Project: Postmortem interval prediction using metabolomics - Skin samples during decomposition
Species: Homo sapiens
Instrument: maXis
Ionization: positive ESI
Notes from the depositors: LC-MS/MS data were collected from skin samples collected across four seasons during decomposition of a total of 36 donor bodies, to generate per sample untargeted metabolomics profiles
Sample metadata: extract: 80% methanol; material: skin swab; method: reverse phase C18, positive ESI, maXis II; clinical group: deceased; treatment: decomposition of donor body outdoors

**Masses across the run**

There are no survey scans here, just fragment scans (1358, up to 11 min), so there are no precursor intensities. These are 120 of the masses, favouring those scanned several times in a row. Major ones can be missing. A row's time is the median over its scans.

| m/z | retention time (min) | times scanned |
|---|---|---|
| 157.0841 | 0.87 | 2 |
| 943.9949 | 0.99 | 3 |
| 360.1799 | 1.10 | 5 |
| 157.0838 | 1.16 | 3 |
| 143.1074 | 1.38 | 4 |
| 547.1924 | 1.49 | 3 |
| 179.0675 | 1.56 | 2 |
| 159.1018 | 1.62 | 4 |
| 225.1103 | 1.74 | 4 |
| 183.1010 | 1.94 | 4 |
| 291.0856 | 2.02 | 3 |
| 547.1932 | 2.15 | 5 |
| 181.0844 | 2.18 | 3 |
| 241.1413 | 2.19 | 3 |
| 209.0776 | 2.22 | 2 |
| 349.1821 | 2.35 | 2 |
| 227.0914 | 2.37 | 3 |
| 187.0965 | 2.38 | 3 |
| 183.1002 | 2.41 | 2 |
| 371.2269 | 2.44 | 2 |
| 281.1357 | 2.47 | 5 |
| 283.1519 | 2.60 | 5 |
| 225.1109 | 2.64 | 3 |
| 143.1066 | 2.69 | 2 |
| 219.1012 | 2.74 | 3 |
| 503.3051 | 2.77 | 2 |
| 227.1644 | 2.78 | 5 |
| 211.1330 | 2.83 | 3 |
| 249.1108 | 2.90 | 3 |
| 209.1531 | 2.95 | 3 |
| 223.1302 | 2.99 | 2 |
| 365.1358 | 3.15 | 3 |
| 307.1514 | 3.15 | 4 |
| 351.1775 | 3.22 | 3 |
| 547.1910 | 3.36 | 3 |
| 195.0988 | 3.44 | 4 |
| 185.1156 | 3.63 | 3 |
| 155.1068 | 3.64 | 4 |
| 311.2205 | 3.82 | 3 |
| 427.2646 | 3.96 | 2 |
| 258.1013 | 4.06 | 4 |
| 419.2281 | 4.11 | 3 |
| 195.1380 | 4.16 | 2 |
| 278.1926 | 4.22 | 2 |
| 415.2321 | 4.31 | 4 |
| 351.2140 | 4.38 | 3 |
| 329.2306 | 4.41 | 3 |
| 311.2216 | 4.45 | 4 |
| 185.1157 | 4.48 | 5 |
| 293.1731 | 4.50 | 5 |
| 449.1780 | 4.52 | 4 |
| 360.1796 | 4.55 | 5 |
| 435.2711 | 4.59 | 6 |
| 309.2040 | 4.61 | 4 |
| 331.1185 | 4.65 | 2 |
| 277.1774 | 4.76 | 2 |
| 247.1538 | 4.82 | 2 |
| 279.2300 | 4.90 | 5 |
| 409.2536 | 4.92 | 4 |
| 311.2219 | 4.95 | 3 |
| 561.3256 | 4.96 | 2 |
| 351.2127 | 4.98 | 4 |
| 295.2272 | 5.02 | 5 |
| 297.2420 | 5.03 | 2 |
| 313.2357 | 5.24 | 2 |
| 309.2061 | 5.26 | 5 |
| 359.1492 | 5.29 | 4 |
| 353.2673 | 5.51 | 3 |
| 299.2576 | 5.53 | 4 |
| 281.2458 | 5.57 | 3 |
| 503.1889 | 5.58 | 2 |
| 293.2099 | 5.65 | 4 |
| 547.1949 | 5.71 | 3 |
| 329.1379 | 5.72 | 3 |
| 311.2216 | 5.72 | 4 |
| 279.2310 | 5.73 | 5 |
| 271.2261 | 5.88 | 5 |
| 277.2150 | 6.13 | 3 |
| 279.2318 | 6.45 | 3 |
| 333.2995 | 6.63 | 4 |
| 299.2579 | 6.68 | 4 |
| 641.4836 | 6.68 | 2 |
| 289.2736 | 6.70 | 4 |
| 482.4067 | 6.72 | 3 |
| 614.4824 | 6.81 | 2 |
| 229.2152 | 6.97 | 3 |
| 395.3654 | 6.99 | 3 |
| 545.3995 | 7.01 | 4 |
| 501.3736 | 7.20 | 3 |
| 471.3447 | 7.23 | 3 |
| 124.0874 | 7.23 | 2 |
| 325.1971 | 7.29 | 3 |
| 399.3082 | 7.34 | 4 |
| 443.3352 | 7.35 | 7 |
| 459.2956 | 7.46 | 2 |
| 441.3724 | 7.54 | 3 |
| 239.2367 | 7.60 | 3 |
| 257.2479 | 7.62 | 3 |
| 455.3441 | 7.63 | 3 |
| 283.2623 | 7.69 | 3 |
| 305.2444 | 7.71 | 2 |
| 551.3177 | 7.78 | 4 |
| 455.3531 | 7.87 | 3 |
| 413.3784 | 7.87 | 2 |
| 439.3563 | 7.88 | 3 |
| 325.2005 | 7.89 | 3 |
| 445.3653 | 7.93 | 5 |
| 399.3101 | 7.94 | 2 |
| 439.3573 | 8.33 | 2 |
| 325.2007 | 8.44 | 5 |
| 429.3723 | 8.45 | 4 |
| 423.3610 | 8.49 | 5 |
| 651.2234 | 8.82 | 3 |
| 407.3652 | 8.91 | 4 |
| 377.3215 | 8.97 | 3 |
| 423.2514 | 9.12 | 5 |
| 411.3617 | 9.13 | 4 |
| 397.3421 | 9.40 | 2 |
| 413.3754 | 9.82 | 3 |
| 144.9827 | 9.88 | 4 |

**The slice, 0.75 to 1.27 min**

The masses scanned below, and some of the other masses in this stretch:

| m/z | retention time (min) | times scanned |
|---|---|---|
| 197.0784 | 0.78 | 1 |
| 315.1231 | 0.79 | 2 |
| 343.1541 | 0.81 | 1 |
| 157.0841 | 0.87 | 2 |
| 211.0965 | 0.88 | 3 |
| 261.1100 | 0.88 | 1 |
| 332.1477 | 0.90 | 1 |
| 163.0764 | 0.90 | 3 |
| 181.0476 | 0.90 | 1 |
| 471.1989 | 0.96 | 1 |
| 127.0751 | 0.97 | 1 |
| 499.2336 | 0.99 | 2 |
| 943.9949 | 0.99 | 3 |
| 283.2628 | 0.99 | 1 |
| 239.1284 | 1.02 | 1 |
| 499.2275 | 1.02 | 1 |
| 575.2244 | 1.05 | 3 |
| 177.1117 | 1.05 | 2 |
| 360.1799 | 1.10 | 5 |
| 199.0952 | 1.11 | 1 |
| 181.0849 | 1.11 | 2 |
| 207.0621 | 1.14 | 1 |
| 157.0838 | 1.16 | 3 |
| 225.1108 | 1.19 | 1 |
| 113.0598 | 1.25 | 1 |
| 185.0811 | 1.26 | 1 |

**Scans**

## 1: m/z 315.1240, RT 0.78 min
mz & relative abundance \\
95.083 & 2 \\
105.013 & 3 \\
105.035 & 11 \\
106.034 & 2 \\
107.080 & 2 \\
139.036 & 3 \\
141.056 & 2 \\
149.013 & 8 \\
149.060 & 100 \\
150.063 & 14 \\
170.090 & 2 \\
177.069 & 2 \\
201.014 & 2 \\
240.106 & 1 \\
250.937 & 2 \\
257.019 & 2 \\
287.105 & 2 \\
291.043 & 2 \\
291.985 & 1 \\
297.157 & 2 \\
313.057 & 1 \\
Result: [M+H]+ of C18H18O5, probably Diethylene glycol dibenzoate, O=C(OCCOCCOC(=O)c1ccccc1)c1ccccc1. A better scan would help confirm this.
Peaks:
- 105.035 C7H5O+ benzoyl
- 149.060 C9H9O2+ (piece *CCOC(=O)c1ccccc1)
Possible structures for C18H18O5 [M+H]+ (probability):
- Diethylene glycol dibenzoate, O=C(OCCOCCOC(=O)c1ccccc1)c1ccccc1, p=0.87
- something else, p=0.13

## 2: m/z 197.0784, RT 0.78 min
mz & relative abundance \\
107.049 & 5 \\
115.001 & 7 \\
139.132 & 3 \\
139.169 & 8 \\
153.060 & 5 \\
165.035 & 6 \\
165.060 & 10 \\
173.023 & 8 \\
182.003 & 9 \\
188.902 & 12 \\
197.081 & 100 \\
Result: Best ion formula, uncertain: C10H13O4+. A better scan would help confirm this.

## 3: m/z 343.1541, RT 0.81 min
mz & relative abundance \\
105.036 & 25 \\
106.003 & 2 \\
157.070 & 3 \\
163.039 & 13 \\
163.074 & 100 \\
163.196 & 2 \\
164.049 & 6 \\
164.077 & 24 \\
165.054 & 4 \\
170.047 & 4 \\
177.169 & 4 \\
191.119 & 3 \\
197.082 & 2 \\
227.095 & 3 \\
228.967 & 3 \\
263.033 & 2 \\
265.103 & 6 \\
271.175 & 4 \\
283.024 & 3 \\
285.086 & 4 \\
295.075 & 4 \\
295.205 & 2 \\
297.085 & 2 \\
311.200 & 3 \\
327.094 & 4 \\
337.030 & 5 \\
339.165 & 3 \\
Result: [M+H]+ of C20H22O5; best candidate, uncertain: Di(propylene glycol) dibenzoate, CC(COCC(C)OC(=O)c1ccccc1)OC(=O)c1ccccc1. Likely class: Benzene and substituted derivatives. A better scan would help confirm this.
Peaks:
- 163.039 C9H7O3+ (C11H16O2 lost)
- 163.074 C10H11O2+ (C10H12O3 lost)
Possible structures for C20H22O5 [M+H]+ (probability):
- Di(propylene glycol) dibenzoate, CC(COCC(C)OC(=O)c1ccccc1)OC(=O)c1ccccc1, p=0.57
- 2-(2-benzoyloxypropoxy)propyl benzoate, CC(COC(=O)c1ccccc1)OCC(C)OC(=O)c1ccccc1, p=0.10
- 3-(3-benzoyloxypropoxy)propyl benzoate, O=C(OCCCOCCCOC(=O)c1ccccc1)c1ccccc1, p=0.09
- 2-(1-benzoyloxypropan-2-yloxy)propyl benzoate, CC(COC(=O)c1ccccc1)OC(C)COC(=O)c1ccccc1, p=0.08
- something else, p=0.16

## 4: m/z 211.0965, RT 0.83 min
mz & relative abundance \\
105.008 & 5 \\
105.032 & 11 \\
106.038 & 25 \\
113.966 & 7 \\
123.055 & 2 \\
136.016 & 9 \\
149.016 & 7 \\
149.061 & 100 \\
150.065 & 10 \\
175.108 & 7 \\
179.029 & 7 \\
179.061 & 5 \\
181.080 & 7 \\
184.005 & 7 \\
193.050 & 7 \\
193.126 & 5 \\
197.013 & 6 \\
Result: [M+H]+ of C11H14O4, probably 2-(2-Hydroxyethoxy)ethyl benzoate, O=C(OCCOCCO)c1ccccc1. Likely class: Benzene and substituted derivatives. A better scan would help confirm this.
Peaks:
- 149.061 C9H9O2+ (piece *CCOC(=O)c1ccccc1)
Possible structures for C11H14O4 [M+H]+ (probability):
- 2-(2-Hydroxyethoxy)ethyl benzoate, O=C(OCCOCCO)c1ccccc1, p=0.77
- something else, p=0.23

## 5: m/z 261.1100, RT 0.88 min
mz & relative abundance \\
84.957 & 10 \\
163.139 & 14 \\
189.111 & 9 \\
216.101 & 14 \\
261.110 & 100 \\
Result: Best ion formula, uncertain: C15H17O4+. A better scan would help confirm this.

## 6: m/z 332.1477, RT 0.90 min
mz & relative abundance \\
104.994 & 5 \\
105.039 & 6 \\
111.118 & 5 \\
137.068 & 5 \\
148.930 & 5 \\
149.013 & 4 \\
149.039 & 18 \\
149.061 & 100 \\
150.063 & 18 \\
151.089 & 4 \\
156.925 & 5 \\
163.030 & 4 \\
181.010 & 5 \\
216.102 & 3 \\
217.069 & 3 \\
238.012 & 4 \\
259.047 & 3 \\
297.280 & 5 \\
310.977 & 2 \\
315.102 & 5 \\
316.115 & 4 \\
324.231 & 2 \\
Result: C18H22NO5+; most likely C18H18O5 as [M+NH4]+. No structure assigned. A better scan would help confirm this.
Peaks:
- 111.118 C8H15+
- 149.061 C9H9O2+ (C9H13NO3 lost)
Possible structures for C18H18O5 [M+NH4]+ (probability):
- Diethylene glycol dibenzoate, O=C(OCCOCCOC(=O)c1ccccc1)c1ccccc1, p=0.32
- something else, p=0.68

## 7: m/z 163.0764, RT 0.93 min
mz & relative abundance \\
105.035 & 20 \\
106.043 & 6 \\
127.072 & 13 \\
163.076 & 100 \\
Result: C10H11O2+; most likely C10H10O2 as [M+H]+. No structure assigned. A better scan would help confirm this.
Peaks:
- 105.035 C7H5O+ (C3H6O lost)
- 163.076 precursor
Possible structures for C10H10O2 [M+H]+ (probability):
- Benzoylacetone, CC(=O)CC(=O)c1ccccc1, p=0.31
- 1-(7-methoxycyclohepta-1,3,4,6-tetraen-1-yl)ethanone, COC1=CC=C=CC=C1C(C)=O, p=0.08
- Allyl benzoate, C=CCOC(=O)c1ccccc1, p=0.08
- something else, p=0.53

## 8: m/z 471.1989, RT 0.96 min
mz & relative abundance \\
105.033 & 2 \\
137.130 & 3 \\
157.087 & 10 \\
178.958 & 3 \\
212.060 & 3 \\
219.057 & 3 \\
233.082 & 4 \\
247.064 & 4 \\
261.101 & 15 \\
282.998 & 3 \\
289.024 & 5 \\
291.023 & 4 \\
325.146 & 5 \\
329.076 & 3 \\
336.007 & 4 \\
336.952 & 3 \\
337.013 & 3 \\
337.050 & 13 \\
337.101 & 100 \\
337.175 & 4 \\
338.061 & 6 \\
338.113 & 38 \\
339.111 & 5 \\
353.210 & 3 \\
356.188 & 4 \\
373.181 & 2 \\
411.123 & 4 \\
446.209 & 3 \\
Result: Best ion formula, uncertain: C24H32NaO8+. A better scan would help confirm this. Much of the strong signal is not assigned to this ion.

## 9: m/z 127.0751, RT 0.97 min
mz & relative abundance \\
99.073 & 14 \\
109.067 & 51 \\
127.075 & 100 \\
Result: C7H11O2+; most likely C7H10O2 as [M+H]+. No structure assigned. A better scan would help confirm this.
Peaks:
- 109.067 C7H9O+ (H2O lost)
- 127.075 precursor
Possible structures for C7H10O2 [M+H]+ (probability):
- 1-hydroxy-4-methylhexa-1,4-dien-3-one, CC=C(C)C(=O)C=CO, p=0.08
- 3,4-Dimethyl-1,2-cyclopentanedione, CC1CC(=O)C(=O)C1C, p=0.04
- 3-hydroxycyclohex-2-ene-1-carbaldehyde, O=CC1C=C(O)CCC1, p=0.03
- something else, p=0.85

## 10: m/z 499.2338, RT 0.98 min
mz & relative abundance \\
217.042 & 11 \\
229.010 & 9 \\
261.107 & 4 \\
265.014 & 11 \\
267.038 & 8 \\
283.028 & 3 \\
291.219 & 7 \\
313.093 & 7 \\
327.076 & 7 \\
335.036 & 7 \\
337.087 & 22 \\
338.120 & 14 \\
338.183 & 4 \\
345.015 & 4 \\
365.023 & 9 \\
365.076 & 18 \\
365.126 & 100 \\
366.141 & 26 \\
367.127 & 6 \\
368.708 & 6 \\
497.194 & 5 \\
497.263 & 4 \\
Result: Best ion formula, uncertain: C26H36NaO8+. Another ion of the same compound would help confirm this.
Peaks:
- 229.010 C10H6NaO5+
- 291.219 C15H31O5+
- 337.087 C14H18NaO8+ (C12H18 lost)
- 365.126 C18H21O8+ (C8H15Na lost)

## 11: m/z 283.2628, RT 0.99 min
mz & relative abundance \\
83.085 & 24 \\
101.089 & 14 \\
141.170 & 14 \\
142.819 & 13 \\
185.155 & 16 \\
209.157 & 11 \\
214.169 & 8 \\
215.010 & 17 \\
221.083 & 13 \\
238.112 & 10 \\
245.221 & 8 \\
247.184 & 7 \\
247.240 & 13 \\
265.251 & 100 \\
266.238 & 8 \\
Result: A weak lead: FA 18:1, C18H34O2, [M+H]+.
Peaks:
- 83.085 C6H11+
- 185.155 C11H21O2+ (C7H14 lost)
- 247.240 C18H31+ (2 H2O lost)
- 265.251 C18H33O+ (H2O lost)

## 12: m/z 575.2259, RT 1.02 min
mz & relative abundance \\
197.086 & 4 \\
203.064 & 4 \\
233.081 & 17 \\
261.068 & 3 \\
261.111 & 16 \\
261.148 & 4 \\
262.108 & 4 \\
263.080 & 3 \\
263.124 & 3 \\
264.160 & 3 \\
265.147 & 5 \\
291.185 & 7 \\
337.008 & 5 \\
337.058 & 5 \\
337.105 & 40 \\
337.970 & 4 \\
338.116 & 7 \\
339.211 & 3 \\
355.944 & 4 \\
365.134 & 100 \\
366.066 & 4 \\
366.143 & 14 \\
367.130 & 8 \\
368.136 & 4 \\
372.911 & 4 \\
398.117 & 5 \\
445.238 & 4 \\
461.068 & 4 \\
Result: C31H36NaO9+; most likely C31H36O9 as [M+Na]+. No structure assigned. A better scan would help confirm this.
Peaks:
- 337.058 C15H13O9+
- 365.134 C20H22NaO5+
- 367.130 C23H20NaO3+

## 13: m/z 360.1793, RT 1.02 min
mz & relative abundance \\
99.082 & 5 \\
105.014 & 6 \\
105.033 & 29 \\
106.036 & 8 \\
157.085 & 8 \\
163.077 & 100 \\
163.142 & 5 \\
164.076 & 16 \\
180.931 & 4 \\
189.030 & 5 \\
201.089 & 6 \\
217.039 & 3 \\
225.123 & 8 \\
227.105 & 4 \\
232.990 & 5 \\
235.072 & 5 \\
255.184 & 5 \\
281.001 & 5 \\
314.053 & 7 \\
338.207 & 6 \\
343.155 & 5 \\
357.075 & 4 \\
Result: [M+NH4]+ of C20H22O5; probably Di(propylene glycol) dibenzoate, CC(COCC(C)OC(=O)c1ccccc1)OC(=O)c1ccccc1 or a near isomer. Likely class: Benzene and substituted derivatives. A better scan would help confirm this.
Peaks:
- 99.082 C6H11O+
- 105.033 C7H5O+
- 157.085 C8H13O3+
- 163.077 C10H11O2+ (C10H15NO3 lost)
- 201.089 C13H13O2+ (C7H13NO3 lost)
- 343.155 C20H23O5+ (NH3 lost)
Possible structures for C20H22O5 [M+NH4]+ (probability):
- Di(propylene glycol) dibenzoate, CC(COCC(C)OC(=O)c1ccccc1)OC(=O)c1ccccc1, p=0.46
- 2-(2-benzoyloxypropoxy)propyl benzoate, CC(COC(=O)c1ccccc1)OCC(C)OC(=O)c1ccccc1, p=0.19
- 2-(1-benzoyloxypropan-2-yloxy)propyl benzoate, CC(COC(=O)c1ccccc1)OC(C)COC(=O)c1ccccc1, p=0.09
- 3-(3-benzoyloxypropoxy)propyl benzoate, O=C(OCCCOCCCOC(=O)c1ccccc1)c1ccccc1, p=0.08
- something else, p=0.18

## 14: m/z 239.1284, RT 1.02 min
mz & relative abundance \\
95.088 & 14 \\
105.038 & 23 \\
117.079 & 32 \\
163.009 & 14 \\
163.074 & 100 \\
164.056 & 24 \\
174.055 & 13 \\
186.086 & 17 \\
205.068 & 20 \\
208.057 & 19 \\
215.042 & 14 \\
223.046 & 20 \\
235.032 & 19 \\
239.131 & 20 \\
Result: The ion is C13H19O4+. A better scan would help confirm this.

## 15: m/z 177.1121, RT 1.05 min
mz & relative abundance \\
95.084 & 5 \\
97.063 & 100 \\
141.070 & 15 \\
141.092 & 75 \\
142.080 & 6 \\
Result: C8H17O4+; most likely C8H16O4 as [M+H]+. No structure assigned.
Peaks:
- 95.084 C7H11+
- 97.063 C6H9O+
- 141.092 C8H13O2+ (2 H2O lost)
Possible structures for C8H16O4 [M+H]+ (probability):
- 2,3,5,6-tetramethyl-1,4-dioxane-2,5-diol, CC1OC(C)(O)C(C)OC1(C)O, p=0.26
- 2,4,6-trimethyloxane-3,4,5-triol, CC1OC(C)C(O)C(C)(O)C1O, p=0.06
- something else, p=0.68

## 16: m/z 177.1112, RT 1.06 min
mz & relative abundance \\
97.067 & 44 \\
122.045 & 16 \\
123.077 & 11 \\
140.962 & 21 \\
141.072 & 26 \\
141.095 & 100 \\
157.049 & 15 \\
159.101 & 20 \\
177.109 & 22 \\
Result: Best ion formula, uncertain: C8H17O4+. Much of the strong signal is not assigned to this ion.

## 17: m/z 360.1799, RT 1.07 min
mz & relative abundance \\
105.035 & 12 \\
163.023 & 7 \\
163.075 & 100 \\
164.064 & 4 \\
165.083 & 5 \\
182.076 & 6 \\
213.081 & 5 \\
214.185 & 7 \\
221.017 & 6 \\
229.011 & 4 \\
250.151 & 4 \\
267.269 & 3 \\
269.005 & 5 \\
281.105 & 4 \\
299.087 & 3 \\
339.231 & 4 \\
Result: Best ion formula, uncertain: C20H26NO5+. A better scan would help confirm this.
Peaks:
- 105.035 C7H5O+
- 163.075 C10H11O2+ (C10H15NO3 lost)

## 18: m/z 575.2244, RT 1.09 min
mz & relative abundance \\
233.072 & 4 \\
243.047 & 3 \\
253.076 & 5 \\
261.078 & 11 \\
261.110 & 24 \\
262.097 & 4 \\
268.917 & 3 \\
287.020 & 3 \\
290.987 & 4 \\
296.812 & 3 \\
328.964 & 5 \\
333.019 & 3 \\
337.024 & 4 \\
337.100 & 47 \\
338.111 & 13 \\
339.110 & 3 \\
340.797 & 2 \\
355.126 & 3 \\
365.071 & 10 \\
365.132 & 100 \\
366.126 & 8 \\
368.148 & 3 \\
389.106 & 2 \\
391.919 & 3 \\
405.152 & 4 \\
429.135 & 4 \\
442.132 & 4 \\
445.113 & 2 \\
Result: C31H36NaO9+; most likely C31H36O9 as [M+Na]+. No structure assigned. A better scan would help confirm this.
Peaks:
- 261.078 C14H13O5+
- 365.132 C20H22NaO5+

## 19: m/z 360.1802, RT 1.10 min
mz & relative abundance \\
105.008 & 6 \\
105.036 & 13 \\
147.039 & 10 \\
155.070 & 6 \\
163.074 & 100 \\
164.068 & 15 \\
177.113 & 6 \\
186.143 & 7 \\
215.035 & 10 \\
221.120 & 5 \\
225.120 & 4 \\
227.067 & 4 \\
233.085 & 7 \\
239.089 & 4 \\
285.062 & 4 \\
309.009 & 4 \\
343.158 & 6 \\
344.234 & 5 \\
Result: Best ion formula, uncertain: C20H26NO5+. A better scan would help confirm this.
Peaks:
- 155.070 C8H11O3+
- 163.074 C10H11O2+ (C10H15NO3 lost)
- 215.035 C12H7O4+ (C8H19NO lost)
- 343.158 C20H23O5+ (NH3 lost)

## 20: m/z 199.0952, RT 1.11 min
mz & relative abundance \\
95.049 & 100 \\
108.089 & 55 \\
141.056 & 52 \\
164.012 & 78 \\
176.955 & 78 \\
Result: Comes out with scan 15, and together they fit one molecule, C8H16O4, as [M+H]+ there and [M+Na]+ here. From this scan alone: The ion is C10H15O4+. A better scan would help confirm this.

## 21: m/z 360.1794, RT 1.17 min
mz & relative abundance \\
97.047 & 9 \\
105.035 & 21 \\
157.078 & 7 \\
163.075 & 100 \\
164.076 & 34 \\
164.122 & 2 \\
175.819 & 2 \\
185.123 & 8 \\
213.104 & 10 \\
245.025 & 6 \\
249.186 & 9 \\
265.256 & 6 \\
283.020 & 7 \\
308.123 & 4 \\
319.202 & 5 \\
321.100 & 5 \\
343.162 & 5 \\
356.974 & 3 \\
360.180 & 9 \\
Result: [M+NH4]+ of C20H22O5; probably Di(propylene glycol) dibenzoate, CC(COCC(C)OC(=O)c1ccccc1)OC(=O)c1ccccc1 or a near isomer. Likely class: Benzene and substituted derivatives. A better scan would help confirm this.
Peaks:
- 105.035 C7H5O+
- 163.075 C10H11O2+ (C10H15NO3 lost)
- 360.180 precursor
Possible structures for C20H22O5 [M+NH4]+ (probability):
- Di(propylene glycol) dibenzoate, CC(COCC(C)OC(=O)c1ccccc1)OC(=O)c1ccccc1, p=0.46
- 2-(2-benzoyloxypropoxy)propyl benzoate, CC(COC(=O)c1ccccc1)OCC(C)OC(=O)c1ccccc1, p=0.19
- 2-(1-benzoyloxypropan-2-yloxy)propyl benzoate, CC(COC(=O)c1ccccc1)OC(C)COC(=O)c1ccccc1, p=0.09
- 3-(3-benzoyloxypropoxy)propyl benzoate, O=C(OCCCOCCCOC(=O)c1ccccc1)c1ccccc1, p=0.08
- something else, p=0.18

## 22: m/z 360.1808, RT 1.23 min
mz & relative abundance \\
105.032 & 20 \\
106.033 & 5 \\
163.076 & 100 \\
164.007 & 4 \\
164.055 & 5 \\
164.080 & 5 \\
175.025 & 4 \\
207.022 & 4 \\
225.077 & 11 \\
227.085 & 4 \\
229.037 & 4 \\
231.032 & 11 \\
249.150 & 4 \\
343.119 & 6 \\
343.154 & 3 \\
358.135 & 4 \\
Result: [M+NH4]+ of C20H22O5; best candidate, uncertain: Di(propylene glycol) dibenzoate, CC(COCC(C)OC(=O)c1ccccc1)OC(=O)c1ccccc1. Likely class: Benzene and substituted derivatives.
Peaks:
- 105.032 C7H5O+
- 163.076 C10H11O2+ (C10H15NO3 lost)
- 164.055 C5H10NO5+ (C15H16 lost)
- 225.077 C11H13O5+ (C9H13N lost)
Possible structures for C20H22O5 [M+NH4]+ (probability):
- Di(propylene glycol) dibenzoate, CC(COCC(C)OC(=O)c1ccccc1)OC(=O)c1ccccc1, p=0.60
- 2-(2-benzoyloxypropoxy)propyl benzoate, CC(COC(=O)c1ccccc1)OCC(C)OC(=O)c1ccccc1, p=0.14
- 2-(1-benzoyloxypropan-2-yloxy)propyl benzoate, CC(COC(=O)c1ccccc1)OC(C)COC(=O)c1ccccc1, p=0.06
- 3-(3-benzoyloxypropoxy)propyl benzoate, O=C(OCCCOCCCOC(=O)c1ccccc1)c1ccccc1, p=0.04
- something else, p=0.16

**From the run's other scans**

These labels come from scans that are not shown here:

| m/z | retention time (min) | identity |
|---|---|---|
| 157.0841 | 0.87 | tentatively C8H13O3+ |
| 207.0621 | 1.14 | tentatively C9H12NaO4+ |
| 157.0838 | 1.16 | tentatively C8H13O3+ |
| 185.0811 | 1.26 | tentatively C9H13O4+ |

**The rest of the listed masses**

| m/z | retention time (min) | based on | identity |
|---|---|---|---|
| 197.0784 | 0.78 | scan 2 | tentatively C10H13O4+ |
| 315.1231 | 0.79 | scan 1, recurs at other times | likely Diethylene glycol dibenzoate, C18H18O5 [M+H]+, usually a lab contaminant (perhaps background, or a peak's tail) |
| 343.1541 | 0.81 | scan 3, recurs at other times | tentatively Di(propylene glycol) dibenzoate, C20H22O5 [M+H]+, usually a lab contaminant (perhaps background, or a peak's tail) |
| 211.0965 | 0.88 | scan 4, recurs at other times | likely 2-(2-Hydroxyethoxy)ethyl benzoate, C11H14O4 [M+H]+, usually a lab contaminant (perhaps background, or a peak's tail) |
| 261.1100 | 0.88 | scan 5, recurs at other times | tentatively C15H17O4+ (perhaps background, or a peak's tail) |
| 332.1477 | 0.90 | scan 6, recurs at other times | probably C18H18O5 [M+NH4]+ (perhaps background, or a peak's tail) |
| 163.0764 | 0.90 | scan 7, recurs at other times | probably C10H10O2 [M+H]+ (perhaps background, or a peak's tail) |
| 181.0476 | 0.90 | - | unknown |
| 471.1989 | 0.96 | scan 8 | tentatively C24H32NaO8+ (the spectrum may be mixed) |
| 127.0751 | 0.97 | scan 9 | probably C7H10O2 [M+H]+ |
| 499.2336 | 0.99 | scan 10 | tentatively C26H36NaO8+ |
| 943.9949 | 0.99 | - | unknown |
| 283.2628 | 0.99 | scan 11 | tentatively FA 18:1, C18H34O2 [M+H]+ |
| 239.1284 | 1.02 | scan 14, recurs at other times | probably C13H19O4+ (perhaps background, or a peak's tail) |
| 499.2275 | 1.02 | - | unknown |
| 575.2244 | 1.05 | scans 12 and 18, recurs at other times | probably C31H36O9 [M+Na]+ (perhaps background, or a peak's tail) |
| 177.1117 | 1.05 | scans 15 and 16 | probably C8H16O4 [M+H]+ |
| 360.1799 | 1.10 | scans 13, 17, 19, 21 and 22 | likely Di(propylene glycol) dibenzoate or an isomer, C20H22O5 [M+NH4]+, usually a lab contaminant |
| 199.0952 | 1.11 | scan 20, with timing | probably C10H15O4+, though it may just be [M+Na]+ of the molecule that gives 177.1117 (C8H16O4) |
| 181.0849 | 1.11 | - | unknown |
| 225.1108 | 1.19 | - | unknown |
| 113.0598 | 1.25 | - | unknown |